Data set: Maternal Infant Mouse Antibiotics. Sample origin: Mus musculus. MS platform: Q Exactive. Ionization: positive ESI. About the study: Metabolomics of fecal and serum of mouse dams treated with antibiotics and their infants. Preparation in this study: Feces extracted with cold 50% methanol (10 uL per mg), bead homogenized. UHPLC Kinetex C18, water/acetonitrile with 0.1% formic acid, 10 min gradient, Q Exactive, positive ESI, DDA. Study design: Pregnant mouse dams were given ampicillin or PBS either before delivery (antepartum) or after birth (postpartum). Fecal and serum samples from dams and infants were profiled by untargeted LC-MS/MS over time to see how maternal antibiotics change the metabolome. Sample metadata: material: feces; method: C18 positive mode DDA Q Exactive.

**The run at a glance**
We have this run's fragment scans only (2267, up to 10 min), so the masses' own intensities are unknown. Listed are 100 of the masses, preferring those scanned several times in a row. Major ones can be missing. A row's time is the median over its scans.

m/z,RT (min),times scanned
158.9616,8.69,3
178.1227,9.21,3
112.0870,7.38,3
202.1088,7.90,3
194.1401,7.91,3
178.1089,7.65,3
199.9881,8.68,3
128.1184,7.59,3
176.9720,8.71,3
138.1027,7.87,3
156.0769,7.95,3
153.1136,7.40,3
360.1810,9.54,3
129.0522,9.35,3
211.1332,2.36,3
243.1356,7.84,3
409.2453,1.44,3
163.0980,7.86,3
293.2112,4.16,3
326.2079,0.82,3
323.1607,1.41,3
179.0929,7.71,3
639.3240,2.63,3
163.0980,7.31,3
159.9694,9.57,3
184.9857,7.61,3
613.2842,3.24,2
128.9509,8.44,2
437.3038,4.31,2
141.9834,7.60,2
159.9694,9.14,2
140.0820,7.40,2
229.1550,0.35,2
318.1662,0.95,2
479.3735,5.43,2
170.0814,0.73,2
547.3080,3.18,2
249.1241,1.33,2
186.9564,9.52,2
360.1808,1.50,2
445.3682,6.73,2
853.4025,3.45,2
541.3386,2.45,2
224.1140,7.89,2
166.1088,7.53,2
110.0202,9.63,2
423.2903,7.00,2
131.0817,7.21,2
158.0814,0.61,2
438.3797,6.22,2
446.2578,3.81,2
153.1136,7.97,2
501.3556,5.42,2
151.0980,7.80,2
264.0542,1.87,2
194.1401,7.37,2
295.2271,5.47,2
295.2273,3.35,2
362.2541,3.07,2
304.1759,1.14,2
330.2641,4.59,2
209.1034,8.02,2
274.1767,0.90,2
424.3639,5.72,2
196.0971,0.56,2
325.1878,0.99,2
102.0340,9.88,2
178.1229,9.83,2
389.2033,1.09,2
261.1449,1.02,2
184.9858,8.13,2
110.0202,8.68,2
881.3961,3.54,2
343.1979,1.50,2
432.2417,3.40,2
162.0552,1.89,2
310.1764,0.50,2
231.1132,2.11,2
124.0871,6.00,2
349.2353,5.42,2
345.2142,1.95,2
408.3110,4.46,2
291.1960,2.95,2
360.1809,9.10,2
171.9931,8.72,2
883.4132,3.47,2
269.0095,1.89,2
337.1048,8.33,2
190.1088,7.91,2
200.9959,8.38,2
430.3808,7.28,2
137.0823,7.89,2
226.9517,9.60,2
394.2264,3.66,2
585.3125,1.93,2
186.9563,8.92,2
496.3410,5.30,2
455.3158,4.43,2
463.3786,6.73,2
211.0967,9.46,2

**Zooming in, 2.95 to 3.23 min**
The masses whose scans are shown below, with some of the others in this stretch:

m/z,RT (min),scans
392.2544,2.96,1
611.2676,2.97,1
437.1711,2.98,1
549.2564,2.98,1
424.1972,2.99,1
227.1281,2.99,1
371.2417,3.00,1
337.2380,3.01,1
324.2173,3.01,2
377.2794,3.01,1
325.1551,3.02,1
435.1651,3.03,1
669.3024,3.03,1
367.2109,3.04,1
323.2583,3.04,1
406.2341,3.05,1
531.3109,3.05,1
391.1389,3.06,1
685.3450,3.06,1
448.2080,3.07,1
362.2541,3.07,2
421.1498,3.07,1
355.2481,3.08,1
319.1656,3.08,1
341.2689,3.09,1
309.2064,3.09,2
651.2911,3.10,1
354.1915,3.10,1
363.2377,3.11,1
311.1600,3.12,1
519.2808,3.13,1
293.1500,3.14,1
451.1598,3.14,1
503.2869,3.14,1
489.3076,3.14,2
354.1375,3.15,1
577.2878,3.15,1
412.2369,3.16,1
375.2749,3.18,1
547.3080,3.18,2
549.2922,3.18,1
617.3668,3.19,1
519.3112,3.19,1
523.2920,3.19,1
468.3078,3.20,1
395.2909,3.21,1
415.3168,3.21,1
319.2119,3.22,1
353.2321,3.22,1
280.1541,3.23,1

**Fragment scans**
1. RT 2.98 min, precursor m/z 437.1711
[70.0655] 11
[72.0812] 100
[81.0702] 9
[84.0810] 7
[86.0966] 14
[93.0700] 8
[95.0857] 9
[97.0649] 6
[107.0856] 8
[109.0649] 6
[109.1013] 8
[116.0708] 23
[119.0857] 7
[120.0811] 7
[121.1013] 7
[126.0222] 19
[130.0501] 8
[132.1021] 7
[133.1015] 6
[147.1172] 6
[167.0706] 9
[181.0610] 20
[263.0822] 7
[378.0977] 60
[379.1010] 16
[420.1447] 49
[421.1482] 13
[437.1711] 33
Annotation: Formula candidates: C24H25N2O6+ 0.80; C16H29N4O8S+ 0.17. Under C24H25N2O6+: fragments: 420.1447 C24H22NO6+, 378.0977 C21H16NO6+, 263.0822 C16H11N2O2+, 181.0610 C8H9N2O3+, 167.0706 C9H11O3+, 147.1172 C11H15+, 132.1021 C6H14NO2+, 130.0501 C5H8NO3+, 120.0811 C8H10N+, 119.0857 C9H11+, 116.0708 C5H10NO2+, 109.1013 C8H13+, 109.0649 C7H9O+, 107.0856 C8H11+, 97.0649 C6H9O+, 95.0857 C7H11+, 93.0700 C7H9+, 86.0966 C5H12N+, 84.0810 C5H10N+, 81.0702 C6H9+, 72.0812 C4H10N+, 70.0655 C4H8N+. Mass differences fit NH3 to 420.1447, C3H9N to 378.0977.

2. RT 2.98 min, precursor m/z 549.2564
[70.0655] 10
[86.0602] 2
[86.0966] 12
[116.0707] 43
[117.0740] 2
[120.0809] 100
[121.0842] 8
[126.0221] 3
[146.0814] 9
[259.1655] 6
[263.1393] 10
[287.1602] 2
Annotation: Ion formula probably C26H37N4O9+. Estimated probability 0.76.
Annotated peaks:
70.0655: C4H8N+
86.0966: C5H12N+
116.0707: C5H10NO2+
120.0809: C8H10N+
146.0814: C6H12NO3+
259.1655: C12H23N2O4+
263.1393: C14H19N2O3+

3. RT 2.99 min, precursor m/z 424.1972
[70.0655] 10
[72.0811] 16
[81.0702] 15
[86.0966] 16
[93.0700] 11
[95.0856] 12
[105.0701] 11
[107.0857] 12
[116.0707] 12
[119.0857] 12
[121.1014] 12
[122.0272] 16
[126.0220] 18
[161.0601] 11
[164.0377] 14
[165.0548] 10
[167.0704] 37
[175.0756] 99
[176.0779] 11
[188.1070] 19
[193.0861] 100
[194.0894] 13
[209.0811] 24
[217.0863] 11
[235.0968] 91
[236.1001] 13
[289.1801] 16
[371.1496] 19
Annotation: Ion formula probably C21H30NO8+. Estimated probability 0.75.
Annotated peaks:
81.0702: C6H9+
93.0700: C7H9+
95.0856: C7H11+
105.0701: C8H9+
107.0857: C8H11+
119.0857: C9H11+
161.0601: C10H9O2+
165.0548: C9H9O3+
167.0704: C9H11O3+
175.0756: C11H11O2+
188.1070: C12H14NO+
193.0861: C11H13O3+
209.0811: C11H13O4+
217.0863: C13H13O3+
235.0968: C13H15O4+ loss of C8H15NO4
289.1801: C18H25O3+ loss of C3H5NO5
371.1496: C21H23O6+ loss of 2 H2O + NH3

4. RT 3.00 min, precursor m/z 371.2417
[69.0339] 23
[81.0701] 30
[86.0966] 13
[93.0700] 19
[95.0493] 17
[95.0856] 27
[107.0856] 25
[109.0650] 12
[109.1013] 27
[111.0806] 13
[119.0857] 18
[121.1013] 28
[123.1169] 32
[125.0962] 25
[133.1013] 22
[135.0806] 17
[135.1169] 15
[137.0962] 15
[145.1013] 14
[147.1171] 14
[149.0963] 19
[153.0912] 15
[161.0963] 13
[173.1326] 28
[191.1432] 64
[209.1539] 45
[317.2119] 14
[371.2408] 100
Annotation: Small ions: 173.1326 C13H17+, 153.0912 C9H13O2+, 149.0963 C10H13O+, 147.1171 C11H15+, 145.1013 C11H13+, 137.0962 C9H13O+, 135.1169 C10H15+, 135.0806 C9H11O+, 125.0962 C8H13O+, 123.1169 C9H15+, 119.0857 C9H11+, 111.0806 C7H11O+, 109.1013 C8H13+, 109.0650 C7H9O+, 107.0856 C8H11+, 95.0856 C7H11+, 95.0493 C6H7O+, 93.0700 C7H9+, 86.0966 C5H12N+, 81.0701 C6H9+, 69.0339 C4H5O+. Possible markers: 86.0966 (leucine or isoleucine immonium).

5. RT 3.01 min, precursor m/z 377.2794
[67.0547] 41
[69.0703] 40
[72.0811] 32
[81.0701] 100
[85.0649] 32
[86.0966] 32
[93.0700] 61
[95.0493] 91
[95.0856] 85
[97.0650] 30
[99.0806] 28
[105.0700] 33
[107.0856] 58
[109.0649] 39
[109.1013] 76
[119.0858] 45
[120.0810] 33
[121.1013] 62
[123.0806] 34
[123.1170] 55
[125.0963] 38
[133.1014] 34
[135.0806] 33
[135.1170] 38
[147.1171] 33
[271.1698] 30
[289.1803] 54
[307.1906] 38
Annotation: Ion formula probably C22H37N2O3+. Another ion of the same compound would help confirm this. Estimated probability 0.58.
Annotated peaks:
67.0547: C5H7+
69.0703: C5H9+
72.0811: C4H10N+
81.0701: C6H9+
85.0649: C5H9O+
86.0966: C5H12N+
93.0700: C7H9+
95.0493: C6H7O+
95.0856: C7H11+
97.0650: C6H9O+
99.0806: C6H11O+
105.0700: C8H9+
107.0856: C8H11+
109.0649: C7H9O+
109.1013: C8H13+
119.0858: C9H11+
120.0810: C8H10N+
123.0806: C8H11O+
123.1170: C9H15+
125.0963: C8H13O+
135.0806: C9H11O+
135.1170: C10H15+
147.1171: C11H15+
289.1803: C18H25O3+ loss of C4H12N2

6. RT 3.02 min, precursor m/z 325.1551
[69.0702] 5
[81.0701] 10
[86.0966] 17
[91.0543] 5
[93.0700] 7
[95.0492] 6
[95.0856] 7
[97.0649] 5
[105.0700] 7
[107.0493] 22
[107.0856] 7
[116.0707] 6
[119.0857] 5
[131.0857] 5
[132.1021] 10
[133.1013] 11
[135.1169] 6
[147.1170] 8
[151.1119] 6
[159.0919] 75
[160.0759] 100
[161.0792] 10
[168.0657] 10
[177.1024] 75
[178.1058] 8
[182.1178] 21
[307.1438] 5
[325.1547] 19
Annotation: [M+H]+ of C19H20N2O3; best candidate, uncertain: O=C(CCc1ccc(O)cc1)NCCc1c[nH]c2ccc(O)cc12. Estimated probability 0.56.
Annotated peaks:
69.0702: C5H9+
81.0701: C6H9+
86.0966: C5H12N+
91.0543: C7H7+
93.0700: C7H9+
95.0492: C6H7O+
95.0856: C7H11+
97.0649: C6H9O+
105.0700: C8H9+
107.0493: C7H7O+
107.0856: C8H11+
116.0707: C5H10NO2+
119.0857: C9H11+
131.0857: C10H11+ loss of C9H10N2O3
132.1021: C6H14NO2+ loss of C13H7NO
135.1169: C10H15+ loss of C9H6N2O3
147.1170: C11H15+ loss of C8H6N2O3
151.1119: C10H15O+ loss of C9H6N2O2
159.0919: C10H11N2+ loss of C9H10O3
160.0759: C10H10NO+ loss of C9H11NO2
168.0657: C8H10NO3+ loss of C11H11N
177.1024: C10H13N2O+ loss of C9H8O2
182.1178: C10H16NO2+ loss of C9H5NO
307.1438: C19H19N2O2+ loss of H2O
325.1547: C19H21N2O3+ precursor
Structure candidates for C19H20N2O3 [M+H]+, most likely first:
0.56 O=C(CCc1ccc(O)cc1)NCCc1c[nH]c2ccc(O)cc12
0.44 other

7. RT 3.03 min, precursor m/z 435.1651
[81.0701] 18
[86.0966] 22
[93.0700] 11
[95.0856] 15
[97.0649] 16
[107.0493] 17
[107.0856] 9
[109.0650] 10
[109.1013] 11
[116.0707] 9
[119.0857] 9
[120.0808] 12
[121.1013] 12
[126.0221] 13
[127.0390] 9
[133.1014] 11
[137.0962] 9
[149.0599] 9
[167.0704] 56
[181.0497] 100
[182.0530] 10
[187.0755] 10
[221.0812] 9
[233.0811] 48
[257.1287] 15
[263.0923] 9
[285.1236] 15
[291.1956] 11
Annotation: Small ions: 167.0704 C9H11O3+, 137.0962 C9H13O+, 127.0390 C6H7O3+, 120.0808 C8H10N+, 119.0857 C9H11+, 116.0707 C5H10NO2+, 109.1013 C8H13+, 109.0650 C7H9O+, 107.0856 C8H11+, 107.0493 C7H7O+, 97.0649 C6H9O+, 95.0856 C7H11+, 93.0700 C7H9+, 86.0966 C5H12N+, 81.0701 C6H9+. Possible markers: 86.0966 (leucine or isoleucine immonium).

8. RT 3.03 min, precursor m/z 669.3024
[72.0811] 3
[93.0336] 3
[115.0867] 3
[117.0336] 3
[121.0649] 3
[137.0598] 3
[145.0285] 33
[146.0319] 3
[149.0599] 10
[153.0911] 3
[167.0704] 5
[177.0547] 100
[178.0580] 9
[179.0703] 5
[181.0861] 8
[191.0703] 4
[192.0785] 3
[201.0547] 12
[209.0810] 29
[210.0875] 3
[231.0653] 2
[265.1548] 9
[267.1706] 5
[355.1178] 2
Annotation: Ion formula probably C35H45N2O11+. Estimated probability 0.78.
Annotated peaks:
145.0285: C9H5O2+
149.0599: C9H9O2+
167.0704: C9H11O3+
177.0547: C10H9O3+
179.0703: C10H11O3+
181.0861: C10H13O3+
201.0547: C12H9O3+
209.0810: C11H13O4+
265.1548: C14H21N2O3+
267.1706: C14H23N2O3+

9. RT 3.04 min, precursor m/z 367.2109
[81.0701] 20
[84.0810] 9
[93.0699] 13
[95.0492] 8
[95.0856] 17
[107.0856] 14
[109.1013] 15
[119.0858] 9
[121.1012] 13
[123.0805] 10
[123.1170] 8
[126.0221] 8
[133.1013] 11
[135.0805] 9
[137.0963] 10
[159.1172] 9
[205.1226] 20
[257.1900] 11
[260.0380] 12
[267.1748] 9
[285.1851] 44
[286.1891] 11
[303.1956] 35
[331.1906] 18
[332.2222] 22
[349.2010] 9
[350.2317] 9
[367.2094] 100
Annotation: Mass differences fit H2O to 349.2010, 2 H2O to 331.1906, CH2O2 + H2O to 303.1956. Small ions: 159.1172 C12H15+, 137.0963 C9H13O+, 135.0805 C9H11O+, 123.1170 C9H15+, 123.0805 C8H11O+, 119.0858 C9H11+, 109.1013 C8H13+, 107.0856 C8H11+, 95.0856 C7H11+, 95.0492 C6H7O+, 93.0699 C7H9+, 84.0810 C5H10N+, 81.0701 C6H9+. Possible markers: 84.0810 (lysine or pipecolate immonium).

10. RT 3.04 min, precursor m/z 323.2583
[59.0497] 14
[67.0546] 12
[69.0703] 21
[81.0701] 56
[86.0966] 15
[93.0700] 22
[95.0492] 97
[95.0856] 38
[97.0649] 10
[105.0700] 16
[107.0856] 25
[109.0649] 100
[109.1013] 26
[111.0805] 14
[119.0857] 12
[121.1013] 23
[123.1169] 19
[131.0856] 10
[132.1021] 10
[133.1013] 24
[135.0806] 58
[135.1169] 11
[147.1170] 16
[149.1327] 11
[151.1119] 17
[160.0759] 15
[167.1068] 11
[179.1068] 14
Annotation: Small ions: 167.1068 C10H15O2+, 151.1119 C10H15O+, 149.1327 C11H17+, 147.1170 C11H15+, 135.1169 C10H15+, 135.0806 C9H11O+, 123.1169 C9H15+, 119.0857 C9H11+, 111.0805 C7H11O+, 109.1013 C8H13+, 109.0649 C7H9O+, 107.0856 C8H11+, 105.0700 C8H9+, 97.0649 C6H9O+, 95.0856 C7H11+, 95.0492 C6H7O+, 93.0700 C7H9+, 86.0966 C5H12N+, 81.0701 C6H9+, 69.0703 C5H9+, 67.0546 C5H7+, 59.0497 C3H7O+. Possible markers: 86.0966 (leucine or isoleucine immonium).

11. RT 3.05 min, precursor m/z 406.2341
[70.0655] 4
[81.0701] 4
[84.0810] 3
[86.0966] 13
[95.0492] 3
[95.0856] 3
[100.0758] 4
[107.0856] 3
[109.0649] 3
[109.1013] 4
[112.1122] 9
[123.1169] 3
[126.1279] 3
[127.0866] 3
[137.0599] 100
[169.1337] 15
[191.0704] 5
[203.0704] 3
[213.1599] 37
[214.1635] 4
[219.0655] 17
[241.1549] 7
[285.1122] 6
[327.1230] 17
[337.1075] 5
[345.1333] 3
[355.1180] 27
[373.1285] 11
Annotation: Likely formula C21H31N3O5 ([M+H]+, ion C21H32N3O5+). A better scan would help confirm this. Estimated probability 0.72.
Annotated peaks:
86.0966: C5H12N+
112.1122: C7H14N+
137.0599: C8H9O2+
169.1337: C9H17N2O+
191.0704: C11H11O3+
213.1599: C11H21N2O2+ loss of C10H11NO3
219.0655: C12H11O4+ loss of C9H21N3O
241.1549: C12H21N2O3+ loss of C9H11NO2

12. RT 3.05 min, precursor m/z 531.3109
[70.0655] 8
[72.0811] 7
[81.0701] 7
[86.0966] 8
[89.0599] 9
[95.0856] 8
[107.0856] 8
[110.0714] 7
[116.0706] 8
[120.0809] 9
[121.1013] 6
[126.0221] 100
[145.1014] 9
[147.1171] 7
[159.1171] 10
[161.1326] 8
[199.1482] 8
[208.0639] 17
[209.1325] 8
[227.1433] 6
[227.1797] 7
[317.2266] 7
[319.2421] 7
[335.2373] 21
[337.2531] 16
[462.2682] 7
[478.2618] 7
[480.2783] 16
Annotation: Likely formula C26H43NO7S ([M+NH4]+, ion C26H47N2O7S+). A better scan would help confirm this. Estimated probability 0.90.
Annotated peaks:
70.0655: C4H8N+
72.0811: C4H10N+
81.0701: C6H9+
86.0966: C5H12N+
95.0856: C7H11+
107.0856: C8H11+
116.0706: C5H10NO2+
120.0809: C8H10N+
126.0221: C2H8NO3S+
145.1014: C11H13+
147.1171: C11H15+
159.1171: C12H15+
161.1326: C12H17+
199.1482: C15H19+
208.0639: C7H14NO4S+
227.1433: C16H19O+
227.1797: C17H23+
478.2618: C26H40NO5S+ loss of 2 H2O + NH3
Structure candidates for C26H43NO7S [M+NH4]+, most likely first:
0.15 7-oxo-taurodeoxycholate, CC(CCC(=O)NCCS(=O)(=O)O)C1CCC2C3C(=O)CC4CC(O)CCC4(C)C3CC(O)C12C
0.08 CC(CCC(=O)NCCS(=O)(=O)O)C1CCC2C3C(=O)C(O)C4CC(O)CCC4(C)C3CCC12C (in silico)
0.77 other

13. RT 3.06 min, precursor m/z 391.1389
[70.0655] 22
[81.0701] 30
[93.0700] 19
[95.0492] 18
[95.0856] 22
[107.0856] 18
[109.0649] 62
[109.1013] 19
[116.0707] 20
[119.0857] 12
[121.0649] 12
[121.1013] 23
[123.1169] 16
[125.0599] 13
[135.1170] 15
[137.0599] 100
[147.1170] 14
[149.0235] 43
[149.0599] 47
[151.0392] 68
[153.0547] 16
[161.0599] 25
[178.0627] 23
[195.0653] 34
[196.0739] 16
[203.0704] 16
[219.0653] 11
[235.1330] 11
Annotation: Small ions: 153.0547 C8H9O3+, 147.1170 C11H15+, 137.0599 C8H9O2+, 135.1170 C10H15+, 125.0599 C7H9O2+, 123.1169 C9H15+, 121.0649 C8H9O+, 119.0857 C9H11+, 116.0707 C5H10NO2+, 109.1013 C8H13+, 109.0649 C7H9O+, 107.0856 C8H11+, 95.0856 C7H11+, 95.0492 C6H7O+, 93.0700 C7H9+, 81.0701 C6H9+, 70.0655 C4H8N+. Possible markers: 70.0655 (proline immonium).

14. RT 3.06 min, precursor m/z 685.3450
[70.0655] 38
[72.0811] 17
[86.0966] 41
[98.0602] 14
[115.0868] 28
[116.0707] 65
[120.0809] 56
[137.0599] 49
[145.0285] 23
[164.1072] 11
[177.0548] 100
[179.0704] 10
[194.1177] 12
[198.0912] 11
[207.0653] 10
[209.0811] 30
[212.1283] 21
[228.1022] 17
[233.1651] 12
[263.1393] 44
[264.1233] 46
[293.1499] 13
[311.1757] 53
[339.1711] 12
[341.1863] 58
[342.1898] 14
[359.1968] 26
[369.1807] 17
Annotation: Ion formula probably C35H49N4O10+. Estimated probability 0.52.
Annotated peaks:
70.0655: C4H8N+
72.0811: C4H10N+
86.0966: C5H12N+
98.0602: C5H8NO+
115.0868: C5H11N2O+
116.0707: C5H10NO2+
120.0809: C8H10N+
137.0599: C8H9O2+
145.0285: C9H5O2+
164.1072: C10H14NO+
177.0548: C10H9O3+
179.0704: C10H11O3+
194.1177: C11H16NO2+
198.0912: C13H12NO+
207.0653: C11H11O4+
209.0811: C11H13O4+
212.1283: C11H18NO3+
228.1022: C14H14NO2+
233.1651: C14H21N2O+
263.1393: C14H19N2O3+
264.1233: C14H18NO4+
293.1499: C15H21N2O4+
311.1757: C19H23N2O2+
339.1711: C20H23N2O3+
341.1863: C20H25N2O3+
359.1968: C20H27N2O4+
369.1807: C21H25N2O4+

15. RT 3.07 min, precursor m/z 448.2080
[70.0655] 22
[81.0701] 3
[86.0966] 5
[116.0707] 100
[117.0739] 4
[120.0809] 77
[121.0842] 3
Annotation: Likely formula C22H29N3O7 ([M+H]+, ion C22H30N3O7+). Estimated probability 0.89. Class: Carboxylic acids and derivatives.
Annotated peaks:
70.0655: C4H8N+
86.0966: C5H12N+
116.0707: C5H10NO2+
120.0809: C8H10N+

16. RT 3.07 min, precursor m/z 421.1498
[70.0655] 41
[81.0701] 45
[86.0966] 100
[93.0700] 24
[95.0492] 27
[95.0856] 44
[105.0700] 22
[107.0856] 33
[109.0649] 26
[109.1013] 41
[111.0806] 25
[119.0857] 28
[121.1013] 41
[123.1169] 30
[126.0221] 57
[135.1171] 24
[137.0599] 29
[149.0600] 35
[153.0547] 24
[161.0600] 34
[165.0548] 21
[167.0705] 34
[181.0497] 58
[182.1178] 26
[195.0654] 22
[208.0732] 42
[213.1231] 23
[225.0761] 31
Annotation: Small ions: 167.0705 C9H11O3+, 153.0547 C8H9O3+, 137.0599 C8H9O2+, 135.1171 C10H15+, 123.1169 C9H15+, 119.0857 C9H11+, 111.0806 C7H11O+, 109.1013 C8H13+, 109.0649 C7H9O+, 107.0856 C8H11+, 105.0700 C8H9+, 95.0856 C7H11+, 95.0492 C6H7O+, 93.0700 C7H9+, 86.0966 C5H12N+, 81.0701 C6H9+, 70.0655 C4H8N+. Possible markers: 86.0966 (leucine or isoleucine immonium), 70.0655 (proline immonium).

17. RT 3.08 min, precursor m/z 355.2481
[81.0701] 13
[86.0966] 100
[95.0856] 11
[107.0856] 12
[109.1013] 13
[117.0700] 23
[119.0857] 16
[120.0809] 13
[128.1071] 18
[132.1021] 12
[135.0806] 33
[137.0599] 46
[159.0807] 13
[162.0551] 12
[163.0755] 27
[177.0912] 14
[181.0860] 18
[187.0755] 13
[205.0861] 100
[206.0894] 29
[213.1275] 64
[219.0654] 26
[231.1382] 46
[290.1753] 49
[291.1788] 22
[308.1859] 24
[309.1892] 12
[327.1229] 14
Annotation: Small ions: 137.0599 C8H9O2+, 135.0806 C9H11O+, 132.1021 C6H14NO2+, 128.1071 C7H14NO+, 120.0809 C8H10N+, 119.0857 C9H11+, 117.0700 C9H9+, 109.1013 C8H13+, 107.0856 C8H11+, 95.0856 C7H11+, 86.0966 C5H12N+, 81.0701 C6H9+. Possible markers: 86.0966 (leucine or isoleucine immonium).

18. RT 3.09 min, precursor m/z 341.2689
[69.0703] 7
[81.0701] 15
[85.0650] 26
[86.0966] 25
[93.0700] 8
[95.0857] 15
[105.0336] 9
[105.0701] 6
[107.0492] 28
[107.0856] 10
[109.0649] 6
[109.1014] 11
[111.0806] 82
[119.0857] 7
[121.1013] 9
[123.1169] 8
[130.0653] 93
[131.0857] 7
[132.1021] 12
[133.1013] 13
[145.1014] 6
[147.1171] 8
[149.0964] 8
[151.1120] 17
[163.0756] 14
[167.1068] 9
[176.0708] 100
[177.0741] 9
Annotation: Small ions: 167.1068 C10H15O2+, 151.1120 C10H15O+, 132.1021 C6H14NO2+, 131.0857 C10H11+, 130.0653 C9H8N+, 123.1169 C9H15+, 119.0857 C9H11+, 111.0806 C7H11O+, 109.1014 C8H13+, 109.0649 C7H9O+, 107.0856 C8H11+, 107.0492 C7H7O+, 105.0701 C8H9+, 95.0857 C7H11+, 93.0700 C7H9+, 86.0966 C5H12N+, 85.0650 C5H9O+, 81.0701 C6H9+, 69.0703 C5H9+. Possible markers: 130.0653 (indole methylene), 86.0966 (leucine or isoleucine immonium).

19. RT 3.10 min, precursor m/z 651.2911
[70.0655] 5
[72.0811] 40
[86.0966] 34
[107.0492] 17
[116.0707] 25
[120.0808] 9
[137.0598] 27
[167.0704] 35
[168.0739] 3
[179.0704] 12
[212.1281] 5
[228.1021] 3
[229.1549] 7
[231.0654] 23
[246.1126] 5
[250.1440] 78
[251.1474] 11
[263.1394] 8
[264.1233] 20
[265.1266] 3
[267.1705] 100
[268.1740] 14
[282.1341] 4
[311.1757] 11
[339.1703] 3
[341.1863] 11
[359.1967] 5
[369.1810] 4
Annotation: Ion formula probably C35H43N2O10+. Another ion of the same compound would help confirm this. Estimated probability 0.71.
Annotated peaks:
70.0655: C4H8N+
72.0811: C4H10N+
86.0966: C5H12N+
107.0492: C7H7O+
116.0707: C5H10NO2+
120.0808: C8H10N+
137.0598: C8H9O2+
167.0704: C9H11O3+
179.0704: C10H11O3+
212.1281: C11H18NO3+
229.1549: C11H21N2O3+
231.0654: C13H11O4+
246.1126: C14H16NO3+
250.1440: C14H20NO3+
263.1394: C14H19N2O3+
264.1233: C14H18NO4+
267.1705: C14H23N2O3+
311.1757: C19H23N2O2+
341.1863: C20H25N2O3+
359.1967: C20H27N2O4+
369.1810: C21H25N2O4+

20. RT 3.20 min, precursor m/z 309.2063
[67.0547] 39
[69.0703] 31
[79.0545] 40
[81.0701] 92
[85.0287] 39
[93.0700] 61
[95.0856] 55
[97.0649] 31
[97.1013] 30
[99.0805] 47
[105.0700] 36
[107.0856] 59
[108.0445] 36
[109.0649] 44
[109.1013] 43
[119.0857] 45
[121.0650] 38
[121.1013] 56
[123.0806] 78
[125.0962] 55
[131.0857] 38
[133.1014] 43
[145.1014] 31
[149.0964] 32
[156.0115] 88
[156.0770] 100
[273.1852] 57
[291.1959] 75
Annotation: Composition C18H29O4+; not identified further. Estimated probability 0.99.
Annotated peaks:
67.0547: C5H7+
69.0703: C5H9+
79.0545: C6H7+
81.0701: C6H9+
85.0287: C4H5O2+
93.0700: C7H9+
95.0856: C7H11+
97.0649: C6H9O+
97.1013: C7H13+
99.0805: C6H11O+
105.0700: C8H9+
107.0856: C8H11+
109.0649: C7H9O+
109.1013: C8H13+
119.0857: C9H11+ loss of C9H18O4
121.0650: C8H9O+ loss of C10H20O3
123.0806: C8H11O+ loss of C10H18O3
125.0962: C8H13O+ loss of C10H16O3
131.0857: C10H11+ loss of C8H18O4
145.1014: C11H13+ loss of C7H16O4
149.0964: C10H13O+ loss of C8H16O3
273.1852: C18H25O2+ loss of 2 H2O
291.1959: C18H27O3+ loss of H2O

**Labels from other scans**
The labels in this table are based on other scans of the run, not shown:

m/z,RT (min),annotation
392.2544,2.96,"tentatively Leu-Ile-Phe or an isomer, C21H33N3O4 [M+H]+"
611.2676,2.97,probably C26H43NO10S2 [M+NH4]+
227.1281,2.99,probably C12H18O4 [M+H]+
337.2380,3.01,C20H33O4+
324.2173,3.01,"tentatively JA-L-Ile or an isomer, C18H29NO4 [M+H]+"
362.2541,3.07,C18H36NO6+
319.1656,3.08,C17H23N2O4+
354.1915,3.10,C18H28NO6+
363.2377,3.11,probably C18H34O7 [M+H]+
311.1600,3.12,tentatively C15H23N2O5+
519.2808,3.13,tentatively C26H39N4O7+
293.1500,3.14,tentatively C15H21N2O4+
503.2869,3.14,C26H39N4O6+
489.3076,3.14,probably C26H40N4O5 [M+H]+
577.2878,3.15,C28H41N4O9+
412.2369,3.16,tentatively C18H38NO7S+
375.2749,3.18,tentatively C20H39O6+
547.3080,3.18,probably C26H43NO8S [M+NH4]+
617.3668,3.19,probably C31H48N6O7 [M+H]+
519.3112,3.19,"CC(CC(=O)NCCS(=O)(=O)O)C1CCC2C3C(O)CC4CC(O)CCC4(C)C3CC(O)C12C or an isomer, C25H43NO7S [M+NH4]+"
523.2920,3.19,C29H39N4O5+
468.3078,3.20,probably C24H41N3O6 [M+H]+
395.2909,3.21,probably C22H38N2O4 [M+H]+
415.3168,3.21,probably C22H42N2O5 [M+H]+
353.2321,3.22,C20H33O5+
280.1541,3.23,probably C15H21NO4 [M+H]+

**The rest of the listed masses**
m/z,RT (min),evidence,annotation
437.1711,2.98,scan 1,unknown
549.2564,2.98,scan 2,tentatively C26H37N4O9+
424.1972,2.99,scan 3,tentatively C21H30NO8+
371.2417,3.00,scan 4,unknown
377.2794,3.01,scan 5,tentatively C22H37N2O3+
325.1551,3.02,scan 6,"tentatively O=C(CCc1ccc(O)cc1)NCCc1c[nH]c2ccc(O)cc12, C19H20N2O3 [M+H]+"
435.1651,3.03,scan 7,unknown
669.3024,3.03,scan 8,tentatively C35H45N2O11+
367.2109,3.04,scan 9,unknown
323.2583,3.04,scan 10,unknown
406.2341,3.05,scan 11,probably C21H31N3O5 [M+H]+
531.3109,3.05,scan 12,probably C26H43NO7S [M+NH4]+
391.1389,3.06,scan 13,unknown
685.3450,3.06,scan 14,tentatively C35H49N4O10+
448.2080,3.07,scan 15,probably C22H29N3O7 [M+H]+
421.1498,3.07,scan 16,unknown
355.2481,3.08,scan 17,unknown
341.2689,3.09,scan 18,unknown
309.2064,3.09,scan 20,C18H29O4+
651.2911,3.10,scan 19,tentatively C35H43N2O10+
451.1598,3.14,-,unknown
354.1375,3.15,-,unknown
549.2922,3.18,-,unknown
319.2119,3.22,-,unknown